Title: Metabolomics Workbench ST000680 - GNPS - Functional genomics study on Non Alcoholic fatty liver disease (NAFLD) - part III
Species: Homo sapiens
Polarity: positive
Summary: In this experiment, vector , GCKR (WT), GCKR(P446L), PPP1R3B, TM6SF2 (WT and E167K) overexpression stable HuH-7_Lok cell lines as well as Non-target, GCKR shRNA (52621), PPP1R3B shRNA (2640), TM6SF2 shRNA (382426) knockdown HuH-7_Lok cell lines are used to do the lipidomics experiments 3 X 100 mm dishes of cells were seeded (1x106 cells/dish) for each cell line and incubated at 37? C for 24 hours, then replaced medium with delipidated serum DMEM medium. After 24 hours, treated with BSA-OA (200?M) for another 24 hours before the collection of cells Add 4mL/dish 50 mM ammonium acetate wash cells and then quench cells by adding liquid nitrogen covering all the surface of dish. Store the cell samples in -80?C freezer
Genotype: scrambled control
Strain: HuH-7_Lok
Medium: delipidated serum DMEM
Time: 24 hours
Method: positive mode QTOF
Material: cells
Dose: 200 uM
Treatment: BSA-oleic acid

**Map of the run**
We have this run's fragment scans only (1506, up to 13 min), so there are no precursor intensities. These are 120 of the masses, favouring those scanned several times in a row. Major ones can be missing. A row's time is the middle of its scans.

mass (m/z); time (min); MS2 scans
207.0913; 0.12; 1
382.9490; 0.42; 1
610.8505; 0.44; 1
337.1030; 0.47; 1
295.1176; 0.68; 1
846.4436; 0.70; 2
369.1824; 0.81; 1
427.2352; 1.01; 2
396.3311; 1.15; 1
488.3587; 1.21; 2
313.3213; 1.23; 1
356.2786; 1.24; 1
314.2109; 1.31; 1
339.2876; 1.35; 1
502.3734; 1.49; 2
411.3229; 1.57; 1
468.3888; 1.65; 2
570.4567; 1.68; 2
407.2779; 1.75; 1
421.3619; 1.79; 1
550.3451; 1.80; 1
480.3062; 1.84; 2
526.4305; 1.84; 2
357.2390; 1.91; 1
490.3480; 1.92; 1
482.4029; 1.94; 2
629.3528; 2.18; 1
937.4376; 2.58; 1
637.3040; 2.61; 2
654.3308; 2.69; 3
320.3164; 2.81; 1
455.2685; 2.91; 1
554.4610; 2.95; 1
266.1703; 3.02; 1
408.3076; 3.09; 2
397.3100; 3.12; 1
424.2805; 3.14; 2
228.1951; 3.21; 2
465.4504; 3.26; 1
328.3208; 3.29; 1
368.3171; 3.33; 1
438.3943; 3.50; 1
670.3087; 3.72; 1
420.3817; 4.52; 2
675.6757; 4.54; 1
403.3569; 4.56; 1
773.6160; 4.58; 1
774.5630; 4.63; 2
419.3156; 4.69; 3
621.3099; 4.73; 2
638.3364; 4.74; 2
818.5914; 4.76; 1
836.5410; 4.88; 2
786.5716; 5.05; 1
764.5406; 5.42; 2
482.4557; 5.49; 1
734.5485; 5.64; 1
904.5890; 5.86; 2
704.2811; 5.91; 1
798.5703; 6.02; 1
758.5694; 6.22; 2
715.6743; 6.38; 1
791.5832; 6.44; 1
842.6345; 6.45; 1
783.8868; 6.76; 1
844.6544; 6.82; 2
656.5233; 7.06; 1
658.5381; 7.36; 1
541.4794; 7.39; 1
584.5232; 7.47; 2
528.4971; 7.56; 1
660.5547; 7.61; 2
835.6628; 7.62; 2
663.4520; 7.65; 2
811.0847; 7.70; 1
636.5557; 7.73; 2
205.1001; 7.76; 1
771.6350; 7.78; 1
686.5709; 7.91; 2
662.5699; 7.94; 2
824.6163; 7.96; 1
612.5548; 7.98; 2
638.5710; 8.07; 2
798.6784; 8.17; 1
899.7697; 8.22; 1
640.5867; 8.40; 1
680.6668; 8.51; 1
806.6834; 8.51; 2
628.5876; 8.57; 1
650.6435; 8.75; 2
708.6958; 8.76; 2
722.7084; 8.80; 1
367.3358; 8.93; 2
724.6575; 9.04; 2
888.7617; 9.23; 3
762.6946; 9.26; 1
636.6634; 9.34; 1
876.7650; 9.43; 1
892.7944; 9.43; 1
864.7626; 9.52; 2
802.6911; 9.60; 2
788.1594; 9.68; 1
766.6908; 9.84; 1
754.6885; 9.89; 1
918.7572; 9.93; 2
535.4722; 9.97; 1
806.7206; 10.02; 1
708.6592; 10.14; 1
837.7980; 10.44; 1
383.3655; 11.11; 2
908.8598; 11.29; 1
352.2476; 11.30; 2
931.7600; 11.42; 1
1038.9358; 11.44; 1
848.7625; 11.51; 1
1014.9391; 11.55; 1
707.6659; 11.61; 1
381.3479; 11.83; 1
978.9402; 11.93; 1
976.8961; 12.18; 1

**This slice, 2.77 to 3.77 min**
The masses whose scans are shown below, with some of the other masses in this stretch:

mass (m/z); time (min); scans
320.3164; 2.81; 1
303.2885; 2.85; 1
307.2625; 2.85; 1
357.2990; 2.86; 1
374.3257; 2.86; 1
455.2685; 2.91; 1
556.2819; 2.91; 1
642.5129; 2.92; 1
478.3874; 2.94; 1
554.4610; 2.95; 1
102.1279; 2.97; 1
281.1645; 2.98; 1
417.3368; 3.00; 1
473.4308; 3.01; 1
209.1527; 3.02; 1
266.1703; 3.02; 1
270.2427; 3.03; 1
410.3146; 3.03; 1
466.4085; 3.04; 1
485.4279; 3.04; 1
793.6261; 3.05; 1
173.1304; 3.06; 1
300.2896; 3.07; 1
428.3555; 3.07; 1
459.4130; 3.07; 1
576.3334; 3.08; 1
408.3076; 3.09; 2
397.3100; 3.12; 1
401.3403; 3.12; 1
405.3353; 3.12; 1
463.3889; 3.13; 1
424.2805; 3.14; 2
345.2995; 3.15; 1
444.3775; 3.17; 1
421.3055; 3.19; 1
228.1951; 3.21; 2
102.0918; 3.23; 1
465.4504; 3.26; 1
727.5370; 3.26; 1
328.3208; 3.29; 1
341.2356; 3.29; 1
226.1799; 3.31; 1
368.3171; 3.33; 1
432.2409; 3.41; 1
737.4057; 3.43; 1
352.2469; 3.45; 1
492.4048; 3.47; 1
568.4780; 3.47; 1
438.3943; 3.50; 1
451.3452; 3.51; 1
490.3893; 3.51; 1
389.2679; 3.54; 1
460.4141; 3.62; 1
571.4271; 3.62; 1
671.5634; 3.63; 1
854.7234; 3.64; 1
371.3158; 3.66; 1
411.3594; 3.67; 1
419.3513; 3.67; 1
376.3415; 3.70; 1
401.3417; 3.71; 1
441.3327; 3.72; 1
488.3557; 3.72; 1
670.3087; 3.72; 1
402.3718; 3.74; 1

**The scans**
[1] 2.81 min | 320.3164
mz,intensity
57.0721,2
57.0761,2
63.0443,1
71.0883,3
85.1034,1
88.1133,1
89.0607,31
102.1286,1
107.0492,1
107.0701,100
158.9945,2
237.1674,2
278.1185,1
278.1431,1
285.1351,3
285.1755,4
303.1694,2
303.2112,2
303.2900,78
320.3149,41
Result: [M+NH4]+ of C18H38O3; a weak lead is 2-(2-tetradecoxyethoxy)ethanol, CCCCCCCCCCCCCCOCCOCCO or something close to it.
Peak formulas, by exact mass:
- m/z 320.3149 precursor
- m/z 303.2900 C18H39O3+
- m/z 107.0701 C4H11O3+

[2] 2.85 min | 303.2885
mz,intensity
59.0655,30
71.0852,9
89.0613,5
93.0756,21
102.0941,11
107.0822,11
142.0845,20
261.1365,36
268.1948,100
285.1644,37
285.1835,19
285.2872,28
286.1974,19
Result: Elutes with scan 1, and the two masses fit one molecule, C18H38O3, as [M+NH4]+ there and [M+H]+ here. That would make the ion C18H39O3+.

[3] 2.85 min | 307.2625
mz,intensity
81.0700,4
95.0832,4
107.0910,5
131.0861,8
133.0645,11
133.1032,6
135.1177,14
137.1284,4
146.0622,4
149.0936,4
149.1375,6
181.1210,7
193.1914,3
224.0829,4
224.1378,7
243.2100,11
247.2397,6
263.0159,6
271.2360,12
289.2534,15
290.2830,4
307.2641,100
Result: Composition C20H35O2+; not identified further.

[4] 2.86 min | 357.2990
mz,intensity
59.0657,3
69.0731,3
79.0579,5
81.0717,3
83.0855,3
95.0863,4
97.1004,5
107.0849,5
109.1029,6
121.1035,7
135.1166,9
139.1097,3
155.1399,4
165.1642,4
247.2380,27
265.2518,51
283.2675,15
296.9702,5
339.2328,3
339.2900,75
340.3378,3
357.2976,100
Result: Likely formula C21H40O4 ([M+H]+, ion C21H41O4+). This scan alone may not settle the call.
Peak formulas, by exact mass:
- m/z 357.2976 precursor
- m/z 339.2900 C21H39O3+
- m/z 265.2518 C18H33O+
- m/z 165.1642 C12H21+
- m/z 135.1166 C10H15+
- m/z 107.0849 C8H11+
- m/z 97.1004 C7H13+
- m/z 95.0863 C7H11+
- m/z 83.0855 C6H11+

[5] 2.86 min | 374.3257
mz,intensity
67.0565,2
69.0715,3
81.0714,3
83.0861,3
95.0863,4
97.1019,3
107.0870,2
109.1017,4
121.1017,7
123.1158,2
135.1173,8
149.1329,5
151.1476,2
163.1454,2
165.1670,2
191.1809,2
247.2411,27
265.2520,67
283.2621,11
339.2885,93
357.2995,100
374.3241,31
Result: Elutes with scan 4, and together they fit one molecule, C21H40O4, as [M+H]+ there and [M+NH4]+ here. [M+NH4]+ of MG 18:1, C21H40O4.
Peak formulas, by exact mass:
- m/z 374.3241 precursor
- m/z 357.2995 C21H41O4+
- m/z 339.2885 C21H39O3+
- m/z 283.2621 C18H35O2+
- m/z 265.2520 C18H33O+
- m/z 247.2411 C18H31+
- m/z 149.1329 C11H17+
- m/z 135.1173 C10H15+
- m/z 121.1017 C9H13+
- m/z 95.0863 C7H11+

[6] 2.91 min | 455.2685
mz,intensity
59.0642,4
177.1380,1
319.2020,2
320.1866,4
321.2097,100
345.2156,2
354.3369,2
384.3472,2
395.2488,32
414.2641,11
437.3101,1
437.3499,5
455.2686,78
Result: Mass differences fit C2H4O2 to 395.2488. Formula candidates: C30H35N2O2+ 0.37.

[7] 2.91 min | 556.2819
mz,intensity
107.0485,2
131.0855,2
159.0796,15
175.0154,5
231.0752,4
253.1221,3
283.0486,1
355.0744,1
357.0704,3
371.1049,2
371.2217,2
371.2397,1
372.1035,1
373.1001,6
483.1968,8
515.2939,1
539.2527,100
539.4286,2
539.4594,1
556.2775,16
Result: Formula candidates: C30H42N3O5S+ 0.26.

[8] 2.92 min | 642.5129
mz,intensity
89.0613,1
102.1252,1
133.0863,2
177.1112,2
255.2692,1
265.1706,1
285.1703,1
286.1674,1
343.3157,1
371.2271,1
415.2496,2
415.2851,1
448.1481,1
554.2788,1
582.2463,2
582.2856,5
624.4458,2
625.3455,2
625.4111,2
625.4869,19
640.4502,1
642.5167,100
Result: Ion formula probably C33H72NO10+. This spectrum alone may not be enough to confirm it.
Candidates for C33H68O10 [M+NH4]+, with the chance of each:
- CCCCCCCCCCCCCCCOCCOCCOCCOCCOCCOCCOCCOCCOCCO (0.21)
- not listed (0.79)
Peak formulas, by exact mass:
- m/z 642.5167 precursor
- m/z 625.4869 C33H69O10+
- m/z 285.1703 C15H25O5+
- m/z 177.1112 C8H17O4+
- m/z 133.0863 C6H13O3+

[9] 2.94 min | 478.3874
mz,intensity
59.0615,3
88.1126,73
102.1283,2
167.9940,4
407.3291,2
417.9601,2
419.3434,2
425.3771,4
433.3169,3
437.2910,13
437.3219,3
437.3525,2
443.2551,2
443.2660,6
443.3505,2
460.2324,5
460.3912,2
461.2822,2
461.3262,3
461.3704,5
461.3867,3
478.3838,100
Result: By mass alone: 88.1126 C5H14N+. Formula candidates: C29H52NO4+ 0.13.

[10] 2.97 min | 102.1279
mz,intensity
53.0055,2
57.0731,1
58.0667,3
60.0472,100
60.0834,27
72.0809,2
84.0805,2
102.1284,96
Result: Ion formula probably C6H16N+.

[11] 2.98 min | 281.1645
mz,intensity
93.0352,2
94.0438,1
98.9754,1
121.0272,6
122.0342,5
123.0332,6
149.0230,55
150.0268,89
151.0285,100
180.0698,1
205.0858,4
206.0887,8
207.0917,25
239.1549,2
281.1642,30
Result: Ion formula probably C16H23O4+. What was isolated is the M+2 isotope of that ion.

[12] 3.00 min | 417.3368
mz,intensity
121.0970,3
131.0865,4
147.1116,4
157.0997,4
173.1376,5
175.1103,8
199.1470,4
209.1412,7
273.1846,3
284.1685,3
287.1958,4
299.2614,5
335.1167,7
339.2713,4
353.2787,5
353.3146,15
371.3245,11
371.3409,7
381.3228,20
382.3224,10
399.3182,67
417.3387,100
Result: Composition C27H45O3+; not identified further. This scan alone may not settle the call.

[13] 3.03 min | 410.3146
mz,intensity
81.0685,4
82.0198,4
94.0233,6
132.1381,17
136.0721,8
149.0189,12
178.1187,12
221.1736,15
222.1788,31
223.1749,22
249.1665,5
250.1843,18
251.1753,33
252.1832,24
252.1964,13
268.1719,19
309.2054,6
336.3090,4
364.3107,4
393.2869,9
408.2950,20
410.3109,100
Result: Mass differences fit NH3 to 393.2869, CH2O2 to 364.3107. By mass alone: 132.1381 C7H18NO+.

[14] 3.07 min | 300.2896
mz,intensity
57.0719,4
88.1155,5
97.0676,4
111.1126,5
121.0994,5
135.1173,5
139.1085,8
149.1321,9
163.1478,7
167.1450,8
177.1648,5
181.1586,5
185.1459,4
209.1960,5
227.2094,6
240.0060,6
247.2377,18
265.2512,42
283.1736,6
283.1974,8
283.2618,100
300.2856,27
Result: Ion formula probably C18H38NO2+. Another ion of the same compound would help confirm this.
Peak formulas, by exact mass:
- m/z 283.2618 C18H35O2+
- m/z 265.2512 C18H33O+
- m/z 163.1478 C12H19+
- m/z 149.1321 C11H17+
- m/z 135.1173 C10H15+

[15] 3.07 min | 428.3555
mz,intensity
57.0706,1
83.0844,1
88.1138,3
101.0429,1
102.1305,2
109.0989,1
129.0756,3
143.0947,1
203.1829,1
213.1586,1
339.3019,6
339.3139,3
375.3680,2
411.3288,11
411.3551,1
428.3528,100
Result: Mass differences fit NH3 to 411.3288. By mass alone: 57.0706 C4H9+.

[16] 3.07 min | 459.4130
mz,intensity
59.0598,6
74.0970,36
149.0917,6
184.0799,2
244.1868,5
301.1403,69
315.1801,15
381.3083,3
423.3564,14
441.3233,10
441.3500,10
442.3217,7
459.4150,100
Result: By mass alone: 149.0917 C5H13N2O3+, 74.0970 C4H12N+, 59.0598 C2H7N2+.

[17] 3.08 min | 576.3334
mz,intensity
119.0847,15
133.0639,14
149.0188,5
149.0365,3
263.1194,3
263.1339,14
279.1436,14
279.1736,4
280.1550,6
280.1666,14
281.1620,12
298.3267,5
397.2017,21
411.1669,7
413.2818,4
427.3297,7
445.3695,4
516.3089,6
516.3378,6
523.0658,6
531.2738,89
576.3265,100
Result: Mass differences fit C2H7N to 531.2738. By mass alone: 119.0847 C9H11+.

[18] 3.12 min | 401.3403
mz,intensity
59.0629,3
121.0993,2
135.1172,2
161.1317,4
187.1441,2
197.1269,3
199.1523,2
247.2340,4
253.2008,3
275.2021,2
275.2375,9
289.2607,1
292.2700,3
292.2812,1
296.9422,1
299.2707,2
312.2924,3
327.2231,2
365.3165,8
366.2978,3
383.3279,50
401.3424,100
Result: Likely formula C27H44O2 ([M+H]+, ion C27H45O2+).
Candidates for C27H44O2 [M+H]+, with the chance of each:
- alfacalcidol, C=C1C(=CC=C2CCCC3(C)C2CCC3C(C)CCCC(C)C)CC(O)CC1O (0.25)
- cholesta-5,7-dien-3beta,25-diol, CC(CCCC(C)(C)O)C1CCC2C3=CC=C4CC(O)CCC4(C)C3CCC21C (0.12)
- Cholesta-5,7-diene-1,3-diol, CC(C)CCCC(C)C1CCC2C3=CC=C4CC(O)CC(O)C4(C)C3CCC21C (0.08)
- not listed (0.55)
Peak formulas, by exact mass:
- m/z 401.3424 precursor
- m/z 383.3279 C27H43O+
- m/z 275.2375 C19H31O+
- m/z 161.1317 C12H17+

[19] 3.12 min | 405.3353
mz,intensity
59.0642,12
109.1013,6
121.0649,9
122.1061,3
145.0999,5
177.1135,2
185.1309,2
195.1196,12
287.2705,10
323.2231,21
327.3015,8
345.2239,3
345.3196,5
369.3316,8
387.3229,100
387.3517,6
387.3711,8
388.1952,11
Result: Ion formula probably C26H45O3+.
Candidates for C26H44O3 [M+H]+, with the chance of each:
- CC(C)CCCC(C)C1CCC2C3CCC(=O)C(C)(CCC(=O)O)C3CCC12C (0.13)
- COC(=O)CCC(C)C1CCC2C3CCCC4CC(O)CCC4(C)C3CCC12C (0.07)
- CCOC(=O)CCC(C)C1CCC2C3CCC4CC(O)CCC4(C)C3CCC12C (0.05)
- not listed (0.75)
Peak formulas, by exact mass:
- m/z 387.3229 C26H43O2+
- m/z 145.0999 C11H13+
- m/z 121.0649 C8H9O+
- m/z 109.1013 C8H13+

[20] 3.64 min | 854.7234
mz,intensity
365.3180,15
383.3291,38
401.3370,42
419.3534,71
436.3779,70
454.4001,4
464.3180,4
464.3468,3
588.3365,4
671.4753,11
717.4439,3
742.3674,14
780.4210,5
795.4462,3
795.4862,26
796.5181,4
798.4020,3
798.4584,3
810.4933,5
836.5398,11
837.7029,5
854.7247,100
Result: Likely formula C27H46O3 ([2M+NH4]+, ion C54H96NO6+). Another ion of the same compound would help confirm this.
Peak formulas, by exact mass:
- m/z 854.7247 precursor
- m/z 464.3180 C30H42NO3+
- m/z 436.3779 C27H50NO3+
- m/z 383.3291 C27H43O+
- m/z 365.3180 C27H41+

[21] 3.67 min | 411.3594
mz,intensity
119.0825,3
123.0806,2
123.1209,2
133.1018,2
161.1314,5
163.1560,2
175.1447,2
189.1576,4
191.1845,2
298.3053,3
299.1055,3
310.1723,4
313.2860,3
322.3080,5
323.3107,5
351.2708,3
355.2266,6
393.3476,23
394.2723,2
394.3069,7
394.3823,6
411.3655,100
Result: Mass differences fit H2O to 393.3476. By mass alone: 163.1560 C6H19N4O+, 133.1018 C10H13+, 123.0806 C8H11O+.

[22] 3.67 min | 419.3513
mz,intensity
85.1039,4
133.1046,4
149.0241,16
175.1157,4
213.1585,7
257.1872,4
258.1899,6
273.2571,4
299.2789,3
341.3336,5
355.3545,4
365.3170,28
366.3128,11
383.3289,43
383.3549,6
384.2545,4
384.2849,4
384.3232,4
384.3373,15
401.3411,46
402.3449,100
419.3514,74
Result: Comes out with scan 20, and together they fit one molecule, C27H46O3, as [2M+NH4]+ there and [M+H]+ here. So this ion is probably C27H47O3+.

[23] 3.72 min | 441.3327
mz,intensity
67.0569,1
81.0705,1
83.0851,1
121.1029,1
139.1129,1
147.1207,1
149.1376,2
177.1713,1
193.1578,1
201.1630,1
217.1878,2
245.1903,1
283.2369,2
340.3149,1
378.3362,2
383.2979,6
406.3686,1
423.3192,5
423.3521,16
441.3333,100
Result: Appears at about the same time as scan 20, and the two masses fit one molecule, C27H46O3, as [2M+NH4]+ there and [M+Na]+ here. That would make the ion C27H46NaO3+.

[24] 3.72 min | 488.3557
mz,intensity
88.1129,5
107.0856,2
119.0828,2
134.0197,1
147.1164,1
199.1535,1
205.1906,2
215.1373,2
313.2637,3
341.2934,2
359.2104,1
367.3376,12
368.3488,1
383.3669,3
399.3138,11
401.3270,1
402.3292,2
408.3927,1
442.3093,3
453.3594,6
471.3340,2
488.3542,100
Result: Ion formula probably C26H50NO7+. This spectrum alone may not be enough to confirm it.

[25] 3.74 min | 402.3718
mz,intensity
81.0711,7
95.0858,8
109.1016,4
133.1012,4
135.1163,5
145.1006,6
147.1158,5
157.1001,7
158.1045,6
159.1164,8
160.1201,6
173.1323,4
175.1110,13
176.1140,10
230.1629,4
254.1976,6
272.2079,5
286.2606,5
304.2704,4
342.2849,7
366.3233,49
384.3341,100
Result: Ion formula probably C27H48NO+.

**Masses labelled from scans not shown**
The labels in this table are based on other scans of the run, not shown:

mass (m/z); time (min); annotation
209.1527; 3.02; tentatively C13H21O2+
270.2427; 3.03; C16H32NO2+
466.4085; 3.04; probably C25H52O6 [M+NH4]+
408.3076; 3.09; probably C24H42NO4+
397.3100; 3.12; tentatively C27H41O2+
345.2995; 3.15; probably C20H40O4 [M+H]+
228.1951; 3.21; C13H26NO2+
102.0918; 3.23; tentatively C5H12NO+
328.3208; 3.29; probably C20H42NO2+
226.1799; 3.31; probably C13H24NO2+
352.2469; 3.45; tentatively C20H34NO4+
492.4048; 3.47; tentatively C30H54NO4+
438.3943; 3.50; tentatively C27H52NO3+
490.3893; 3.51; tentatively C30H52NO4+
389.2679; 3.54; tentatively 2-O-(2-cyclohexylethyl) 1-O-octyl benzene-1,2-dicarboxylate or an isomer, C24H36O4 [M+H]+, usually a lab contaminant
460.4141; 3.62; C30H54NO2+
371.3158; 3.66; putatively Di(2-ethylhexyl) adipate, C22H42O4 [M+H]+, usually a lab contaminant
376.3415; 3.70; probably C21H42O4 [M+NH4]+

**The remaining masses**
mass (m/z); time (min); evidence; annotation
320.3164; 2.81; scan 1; tentatively 2-(2-tetradecoxyethoxy)ethanol or an isomer, C18H38O3 [M+NH4]+, usually a lab contaminant
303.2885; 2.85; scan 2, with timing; probably [M+H]+ of the molecule that gives 320.3164 (tentatively 2-(2-tetradecoxyethoxy)ethanol or an isomer), usually a lab contaminant
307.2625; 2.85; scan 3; probably C20H35O2+
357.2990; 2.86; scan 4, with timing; probably [M+H]+ of the molecule that gives 374.3257 (MG 18:1)
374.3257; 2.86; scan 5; MG 18:1, C21H40O4 [M+NH4]+
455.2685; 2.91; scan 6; not assigned
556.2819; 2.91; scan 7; not assigned
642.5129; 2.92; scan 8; tentatively C33H72NO10+
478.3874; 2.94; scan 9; not assigned
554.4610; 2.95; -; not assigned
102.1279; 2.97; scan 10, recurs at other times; tentatively C6H16N+ (perhaps background, or a peak's tail)
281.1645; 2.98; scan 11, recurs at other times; perhaps an isotope peak of C16H23O4+ (perhaps background, or a peak's tail)
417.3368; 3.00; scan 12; probably C27H45O3+
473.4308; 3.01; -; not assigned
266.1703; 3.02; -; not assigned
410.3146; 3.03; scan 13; not assigned
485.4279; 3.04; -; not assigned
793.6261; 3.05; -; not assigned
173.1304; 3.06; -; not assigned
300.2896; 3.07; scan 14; tentatively C18H38NO2+
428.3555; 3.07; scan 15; not assigned
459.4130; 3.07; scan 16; not assigned
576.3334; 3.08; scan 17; not assigned
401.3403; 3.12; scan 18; probably C27H44O2 [M+H]+
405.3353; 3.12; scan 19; tentatively C26H45O3+
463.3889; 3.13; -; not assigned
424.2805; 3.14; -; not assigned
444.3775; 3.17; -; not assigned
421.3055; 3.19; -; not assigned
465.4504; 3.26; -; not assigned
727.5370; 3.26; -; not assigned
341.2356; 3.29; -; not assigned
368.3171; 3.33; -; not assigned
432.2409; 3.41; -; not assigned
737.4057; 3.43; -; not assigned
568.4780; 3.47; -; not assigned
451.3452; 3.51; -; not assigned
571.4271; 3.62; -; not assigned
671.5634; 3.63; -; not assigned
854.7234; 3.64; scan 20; probably C27H46O3 [2M+NH4]+
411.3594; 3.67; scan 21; not assigned
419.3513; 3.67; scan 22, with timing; probably [M+H]+ of the molecule that gives 854.7234 (C27H46O3)
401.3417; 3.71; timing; probably [M+H-H2O]+ of the molecule that gives 854.7234 (C27H46O3)
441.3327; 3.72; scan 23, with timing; probably [M+Na]+ of the molecule that gives 854.7234 (C27H46O3)
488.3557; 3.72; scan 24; tentatively C26H50NO7+
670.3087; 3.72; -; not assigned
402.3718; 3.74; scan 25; tentatively C27H48NO+

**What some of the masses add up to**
- At 2.81 min, 2 masses probably come from one molecule, tentatively 2-(2-tetradecoxyethoxy)ethanol or an isomer (C18H38O3), usually a lab contaminant: 320.3164 [M+NH4]+ and 303.2885 [M+H]+.
- At 2.86 min, 2 masses probably come from one molecule, MG 18:1 (C21H40O4): 374.3257 [M+NH4]+ and 357.2990 [M+H]+.
- At 3.64 min, 4 masses probably come from one molecule, C27H46O3: 854.7234 [2M+NH4]+, 419.3513 [M+H]+, 441.3327 [M+Na]+ and 401.3417 [M+H-H2O]+.